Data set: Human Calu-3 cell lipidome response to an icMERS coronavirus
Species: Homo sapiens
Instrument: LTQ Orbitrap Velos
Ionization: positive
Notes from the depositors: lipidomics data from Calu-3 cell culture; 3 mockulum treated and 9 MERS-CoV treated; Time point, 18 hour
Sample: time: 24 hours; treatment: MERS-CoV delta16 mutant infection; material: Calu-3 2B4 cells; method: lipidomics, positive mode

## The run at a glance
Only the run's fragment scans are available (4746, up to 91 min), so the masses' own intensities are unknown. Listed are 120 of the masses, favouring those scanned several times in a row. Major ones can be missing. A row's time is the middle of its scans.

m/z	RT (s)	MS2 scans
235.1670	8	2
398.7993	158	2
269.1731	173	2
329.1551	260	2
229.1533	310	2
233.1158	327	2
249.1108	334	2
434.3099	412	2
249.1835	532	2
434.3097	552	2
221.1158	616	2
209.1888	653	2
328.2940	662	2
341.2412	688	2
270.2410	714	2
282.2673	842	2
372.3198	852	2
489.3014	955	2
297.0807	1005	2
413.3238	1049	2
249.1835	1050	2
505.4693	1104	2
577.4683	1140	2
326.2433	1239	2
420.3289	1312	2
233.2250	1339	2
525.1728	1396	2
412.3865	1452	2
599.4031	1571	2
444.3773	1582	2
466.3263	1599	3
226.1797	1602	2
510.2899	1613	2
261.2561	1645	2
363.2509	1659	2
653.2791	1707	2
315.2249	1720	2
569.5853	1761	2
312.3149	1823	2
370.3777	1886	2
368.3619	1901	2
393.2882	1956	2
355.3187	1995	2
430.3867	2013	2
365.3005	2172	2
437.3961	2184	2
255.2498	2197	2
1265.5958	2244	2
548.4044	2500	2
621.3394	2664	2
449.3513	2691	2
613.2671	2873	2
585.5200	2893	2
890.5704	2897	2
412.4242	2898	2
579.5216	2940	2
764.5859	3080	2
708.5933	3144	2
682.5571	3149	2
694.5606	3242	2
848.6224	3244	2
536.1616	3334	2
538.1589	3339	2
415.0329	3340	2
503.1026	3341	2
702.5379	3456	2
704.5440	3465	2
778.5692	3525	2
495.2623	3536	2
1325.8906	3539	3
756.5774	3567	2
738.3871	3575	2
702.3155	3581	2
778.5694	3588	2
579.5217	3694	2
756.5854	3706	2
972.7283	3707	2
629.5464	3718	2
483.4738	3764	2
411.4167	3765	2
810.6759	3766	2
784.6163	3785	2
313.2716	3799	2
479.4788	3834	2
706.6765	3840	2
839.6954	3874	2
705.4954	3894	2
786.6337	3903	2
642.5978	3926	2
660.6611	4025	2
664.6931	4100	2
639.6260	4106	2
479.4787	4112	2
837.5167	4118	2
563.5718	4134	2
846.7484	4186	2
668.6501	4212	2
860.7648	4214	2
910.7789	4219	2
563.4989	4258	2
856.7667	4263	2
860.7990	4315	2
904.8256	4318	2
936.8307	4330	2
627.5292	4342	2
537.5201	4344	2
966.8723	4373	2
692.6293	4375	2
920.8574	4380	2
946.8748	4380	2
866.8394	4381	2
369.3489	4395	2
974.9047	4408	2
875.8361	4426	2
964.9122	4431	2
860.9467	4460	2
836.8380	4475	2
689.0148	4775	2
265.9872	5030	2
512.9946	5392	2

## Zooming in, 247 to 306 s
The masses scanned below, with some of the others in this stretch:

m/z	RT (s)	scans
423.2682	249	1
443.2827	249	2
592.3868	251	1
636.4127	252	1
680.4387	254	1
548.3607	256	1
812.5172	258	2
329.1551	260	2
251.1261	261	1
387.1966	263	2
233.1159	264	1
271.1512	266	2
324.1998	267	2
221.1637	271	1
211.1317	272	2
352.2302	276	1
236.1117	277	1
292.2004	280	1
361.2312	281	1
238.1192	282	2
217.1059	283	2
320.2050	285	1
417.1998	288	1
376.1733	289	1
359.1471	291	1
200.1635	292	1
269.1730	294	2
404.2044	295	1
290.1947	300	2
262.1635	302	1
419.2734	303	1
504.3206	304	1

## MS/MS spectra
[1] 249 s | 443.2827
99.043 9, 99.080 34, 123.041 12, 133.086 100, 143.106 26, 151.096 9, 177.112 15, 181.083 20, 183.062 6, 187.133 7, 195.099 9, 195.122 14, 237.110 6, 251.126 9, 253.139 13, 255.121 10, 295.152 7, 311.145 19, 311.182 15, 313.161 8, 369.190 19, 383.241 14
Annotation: Ion C20H43O10+, likely [M+H]+ of C20H42O10; structure open. Class: Organooxygen compounds.
Peak assignments: 99.043 C5H7O2+; 99.080 C6H11O+; 133.086 C6H13O3+; 143.106 C8H15O2+; 151.096 C6H15O4+; 177.112 C8H17O4+; 187.133 C10H19O3+; 195.122 C8H19O5+
Chance of each structure for C20H42O10 [M+H]+: OCCOCCOCCOCCOCCCCOCCOCCOCCOCCO: 19%; not listed: 81%

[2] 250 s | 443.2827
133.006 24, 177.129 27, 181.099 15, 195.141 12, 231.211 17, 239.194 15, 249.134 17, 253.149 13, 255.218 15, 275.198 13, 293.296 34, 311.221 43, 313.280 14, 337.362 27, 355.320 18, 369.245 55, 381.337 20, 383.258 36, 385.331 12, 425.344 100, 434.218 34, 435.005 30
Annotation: Tentative composition C20H43O10+. A better scan would help confirm this. Much of the strong signal is not assigned to this ion.

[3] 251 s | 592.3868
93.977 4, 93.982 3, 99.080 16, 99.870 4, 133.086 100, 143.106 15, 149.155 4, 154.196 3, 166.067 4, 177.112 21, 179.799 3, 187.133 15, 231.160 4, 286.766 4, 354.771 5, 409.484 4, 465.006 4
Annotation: Small ions: 143.106 C8H15O2+, 133.086 C6H13O3+.

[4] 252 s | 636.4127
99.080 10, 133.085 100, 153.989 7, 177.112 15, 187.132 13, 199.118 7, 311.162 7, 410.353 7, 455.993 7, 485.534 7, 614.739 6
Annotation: Tentative composition C28H62NO14+.
Peak assignments: 99.080 C6H11O+; 133.085 C6H13O3+; 177.112 C8H17O4+; 187.132 C10H19O3+; 311.162 C20H23O3+
Chance of each structure for C28H58O14 [M+NH4]+: OCCOCCOCCOCCOCCOCCOCCCCOCCOCCOCCOCCOCCOCCO (in silico): 8%; OCCOCCOCCOCCOCCOCCCCOCCOCCOCCOCCOCCOCCOCCO (in silico): 3%; not listed: 89%

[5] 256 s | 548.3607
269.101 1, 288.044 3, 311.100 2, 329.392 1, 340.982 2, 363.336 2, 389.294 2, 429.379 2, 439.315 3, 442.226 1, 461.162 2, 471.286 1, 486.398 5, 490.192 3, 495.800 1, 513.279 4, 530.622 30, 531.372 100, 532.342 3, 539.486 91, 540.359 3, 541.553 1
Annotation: Tentative composition C24H54NO12+. A better scan would help confirm this. Much of the strong signal is not assigned to this ion.

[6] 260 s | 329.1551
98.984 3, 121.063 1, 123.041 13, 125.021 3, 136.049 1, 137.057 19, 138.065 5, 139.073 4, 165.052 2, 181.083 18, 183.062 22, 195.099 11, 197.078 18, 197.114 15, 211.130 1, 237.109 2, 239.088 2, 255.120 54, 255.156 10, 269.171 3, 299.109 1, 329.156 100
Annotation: Mass differences fit C2H2O3 to 255.156, C5H8O4 to 197.114. Candidate ion formulas, none certain: C14H26NaO7+, score 0.19.

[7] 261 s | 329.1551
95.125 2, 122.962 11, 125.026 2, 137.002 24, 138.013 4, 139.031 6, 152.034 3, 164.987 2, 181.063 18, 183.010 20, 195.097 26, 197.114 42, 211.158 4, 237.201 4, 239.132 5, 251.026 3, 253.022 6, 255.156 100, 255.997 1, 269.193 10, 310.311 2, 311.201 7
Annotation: Mass differences fit C2H2O3 to 255.156, C5H8O4 to 197.114.

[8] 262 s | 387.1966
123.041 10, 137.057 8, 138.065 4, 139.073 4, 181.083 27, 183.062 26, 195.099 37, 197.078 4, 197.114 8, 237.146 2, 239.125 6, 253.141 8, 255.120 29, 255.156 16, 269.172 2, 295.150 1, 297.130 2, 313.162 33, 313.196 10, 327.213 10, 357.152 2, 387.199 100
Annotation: Ion C17H32NaO8+, likely [M+Na]+ of C17H32O8; structure open.
Peak assignments: 123.041 C5H8NaO2+; 137.057 C6H10NaO2+; 139.073 C6H12NaO2+; 181.083 C8H14NaO3+; 183.062 C7H12NaO4+; 195.099 C9H16NaO3+; 197.078 C8H14NaO4+; 197.114 C9H18NaO3+; 237.146 C12H22NaO3+; 239.125 C11H20NaO4+; 253.141 C12H22NaO4+; 255.120 C11H20NaO5+; 255.156 C12H24NaO4+; 269.172 C13H26NaO4+; 295.150 C14H24NaO5+ (C3H8O3 lost); 297.130 C13H22NaO6+ (C4H10O2 lost); 313.162 C14H26NaO6+ (C3H6O2 lost); 357.152 C15H26NaO8+ (C2H6 lost); 387.199 C17H32NaO8+ (precursor)

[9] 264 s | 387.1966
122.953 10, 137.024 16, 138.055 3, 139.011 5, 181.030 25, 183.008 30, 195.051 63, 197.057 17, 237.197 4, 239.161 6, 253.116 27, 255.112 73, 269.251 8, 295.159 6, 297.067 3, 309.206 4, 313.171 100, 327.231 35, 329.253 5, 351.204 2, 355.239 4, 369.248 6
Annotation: Tentative composition C17H32NaO8+. A better scan would help confirm this. Much of the strong signal is not assigned to this ion.

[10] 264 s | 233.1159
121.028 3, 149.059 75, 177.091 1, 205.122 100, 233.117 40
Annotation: Tentatively 5-(4-ethoxyphenyl)-3-methyl-5-oxopentanoic acid, CCOc1ccc(C(=O)CC(C)CC(=O)O)cc1 or a related isomer (C14H18O4, [M+H-H2O]+). Class: Organooxygen compounds.
Peak assignments: 149.059 C9H9O2+ (C5H8O lost); 205.122 C13H17O2+ (CO lost); 233.117 C14H17O3+ (precursor)
Chance of each structure for C14H18O4 [M+H-H2O]+: 5-(4-ethoxyphenyl)-3-methyl-5-oxopentanoic acid, CCOc1ccc(C(=O)CC(C)CC(=O)O)cc1: 38%; not listed: 62%

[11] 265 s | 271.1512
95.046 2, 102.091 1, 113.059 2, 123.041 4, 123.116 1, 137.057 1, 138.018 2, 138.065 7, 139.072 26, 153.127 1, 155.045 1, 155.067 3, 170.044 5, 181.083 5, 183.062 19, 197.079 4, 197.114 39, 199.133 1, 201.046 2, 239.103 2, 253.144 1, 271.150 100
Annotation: No confident match or formula.

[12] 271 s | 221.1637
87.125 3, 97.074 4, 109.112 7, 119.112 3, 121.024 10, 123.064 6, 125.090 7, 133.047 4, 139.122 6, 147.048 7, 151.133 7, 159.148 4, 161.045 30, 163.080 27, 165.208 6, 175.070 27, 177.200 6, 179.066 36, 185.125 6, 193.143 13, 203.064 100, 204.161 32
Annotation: Tentative composition C13H21N2O+. A better scan would help confirm this. Much of the strong signal is not assigned to this ion.

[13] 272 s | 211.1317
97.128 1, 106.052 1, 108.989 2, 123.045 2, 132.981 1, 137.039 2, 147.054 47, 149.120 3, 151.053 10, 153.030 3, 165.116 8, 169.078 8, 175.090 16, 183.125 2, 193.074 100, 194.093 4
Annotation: Ion formula C12H19O3+; adduct and structure open. A better scan would help confirm this. Much of the strong signal is not assigned to this ion.

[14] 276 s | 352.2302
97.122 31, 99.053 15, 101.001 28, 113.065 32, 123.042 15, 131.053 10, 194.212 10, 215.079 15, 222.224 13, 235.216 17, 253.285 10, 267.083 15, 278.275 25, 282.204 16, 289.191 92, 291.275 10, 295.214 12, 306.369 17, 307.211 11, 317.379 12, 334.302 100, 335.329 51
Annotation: Mass differences fit CH3NO to 307.211.

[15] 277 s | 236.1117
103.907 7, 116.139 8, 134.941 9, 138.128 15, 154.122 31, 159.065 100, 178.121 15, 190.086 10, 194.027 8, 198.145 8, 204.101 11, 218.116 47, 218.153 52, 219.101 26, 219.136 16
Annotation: Tentative composition C9H18NO6+. A better scan would help confirm this.

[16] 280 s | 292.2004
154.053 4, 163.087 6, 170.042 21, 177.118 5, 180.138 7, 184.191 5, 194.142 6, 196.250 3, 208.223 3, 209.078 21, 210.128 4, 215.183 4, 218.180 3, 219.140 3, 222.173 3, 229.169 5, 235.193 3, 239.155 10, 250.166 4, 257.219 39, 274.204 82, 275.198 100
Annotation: Tentative composition C16H26N3O2+. A better scan would help confirm this. Much of the strong signal is not assigned to this ion.

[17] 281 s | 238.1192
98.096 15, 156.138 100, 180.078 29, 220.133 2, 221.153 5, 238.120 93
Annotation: Small ions: 156.138 C9H18NO+, 98.096 C6H12N+.

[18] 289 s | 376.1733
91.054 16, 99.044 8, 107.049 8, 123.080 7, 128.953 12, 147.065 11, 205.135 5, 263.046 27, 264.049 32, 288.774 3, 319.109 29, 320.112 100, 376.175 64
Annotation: Tentative composition C20H26NO6+. A better scan would help confirm this.
Peak assignments: 91.054 C7H7+; 99.044 C5H7O2+; 107.049 C7H7O+; 123.080 C8H11O+; 147.065 C6H11O4+; 264.049 C12H10NO6+; 320.112 C16H18NO6+ (C4H8 lost); 376.175 C20H26NO6+ (precursor)

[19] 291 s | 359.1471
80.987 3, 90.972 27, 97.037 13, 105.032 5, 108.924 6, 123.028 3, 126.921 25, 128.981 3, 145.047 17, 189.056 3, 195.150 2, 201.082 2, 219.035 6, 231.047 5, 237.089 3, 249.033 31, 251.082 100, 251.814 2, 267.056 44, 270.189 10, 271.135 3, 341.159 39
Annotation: Tentative composition C20H23O6+. A better scan would help confirm this. Much of the strong signal is not assigned to this ion.

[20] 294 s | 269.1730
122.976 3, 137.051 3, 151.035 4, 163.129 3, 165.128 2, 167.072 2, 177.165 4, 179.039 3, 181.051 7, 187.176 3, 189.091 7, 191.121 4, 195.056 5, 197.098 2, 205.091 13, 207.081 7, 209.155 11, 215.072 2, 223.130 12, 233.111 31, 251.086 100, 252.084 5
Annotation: Ion formula C15H25O4+; adduct and structure open. A better scan would help confirm this. Much of the strong signal is not assigned to this ion.

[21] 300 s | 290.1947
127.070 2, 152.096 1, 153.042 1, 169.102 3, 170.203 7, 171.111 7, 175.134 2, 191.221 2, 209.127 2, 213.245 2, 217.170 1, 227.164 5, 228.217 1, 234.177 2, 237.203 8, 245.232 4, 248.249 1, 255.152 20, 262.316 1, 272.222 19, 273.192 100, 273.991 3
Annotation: Tentative composition C14H28NO5+.
Peak assignments: 227.164 C13H23O3+ (CH5NO2 lost)

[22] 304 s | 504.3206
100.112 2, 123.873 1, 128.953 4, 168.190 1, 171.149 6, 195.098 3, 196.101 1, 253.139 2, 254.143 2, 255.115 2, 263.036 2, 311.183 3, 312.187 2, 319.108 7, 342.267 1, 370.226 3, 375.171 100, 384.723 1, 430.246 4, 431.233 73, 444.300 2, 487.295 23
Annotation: Tentative composition C29H47NO4P+.
Peak assignments: 319.108 C17H20O4P+; 375.171 C21H28O4P+; 431.233 C25H36O4P+ (C4H11N lost); 487.295 C29H44O4P+ (NH3 lost)
Chance of each structure for C29H43O4P [M+NH4]+: CC(C)(C)c1cc2c(c(C(C)(C)C)c1)OP(=O)(O)Oc1c(cc(C(C)(C)C)cc1C(C)(C)C)C2: 47%; not listed: 53%

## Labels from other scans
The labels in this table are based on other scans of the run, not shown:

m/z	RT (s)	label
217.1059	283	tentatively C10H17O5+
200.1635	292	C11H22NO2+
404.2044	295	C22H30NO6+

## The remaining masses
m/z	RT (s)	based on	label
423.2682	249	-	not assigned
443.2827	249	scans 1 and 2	probably C20H42O10 [M+H]+
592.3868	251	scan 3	not assigned
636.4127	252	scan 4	tentatively C28H62NO14+
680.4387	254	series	probably a PEG-type polymer or detergent, in a series with steps of C2H4O
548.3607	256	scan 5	tentatively C24H54NO12+ (the spectrum may be mixed)
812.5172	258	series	probably a PEG-type polymer or detergent, in a series with steps of C2H4O
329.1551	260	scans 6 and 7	not assigned
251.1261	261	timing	probably [M+H]+ of the molecule that gives 233.1159 (C14H18O4)
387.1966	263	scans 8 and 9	probably C17H32O8 [M+Na]+
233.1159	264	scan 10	tentatively 5-(4-ethoxyphenyl)-3-methyl-5-oxopentanoic acid or an isomer, C14H18O4 [M+H-H2O]+
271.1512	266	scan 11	not assigned
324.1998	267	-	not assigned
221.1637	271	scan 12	tentatively C13H21N2O+ (the spectrum may be mixed)
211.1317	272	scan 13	probably C12H19O3+ (the spectrum may be mixed)
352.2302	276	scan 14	not assigned
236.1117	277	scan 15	tentatively C9H18NO6+
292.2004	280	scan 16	tentatively C16H26N3O2+ (the spectrum may be mixed)
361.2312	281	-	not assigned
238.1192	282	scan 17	not assigned
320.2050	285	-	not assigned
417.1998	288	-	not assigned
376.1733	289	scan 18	tentatively C20H26NO6+
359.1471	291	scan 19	tentatively C20H23O6+ (the spectrum may be mixed)
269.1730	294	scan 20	probably C15H25O4+ (the spectrum may be mixed)
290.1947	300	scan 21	tentatively C14H28NO5+
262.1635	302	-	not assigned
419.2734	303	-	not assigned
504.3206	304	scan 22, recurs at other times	tentatively C29H47NO4P+ (perhaps background, or a peak's tail)

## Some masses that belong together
- At 264 s, 2 masses probably come from one molecule, tentatively 5-(4-ethoxyphenyl)-3-methyl-5-oxopentanoic acid or an isomer (C14H18O4): 233.1159 [M+H-H2O]+ and 251.1261 [M+H]+.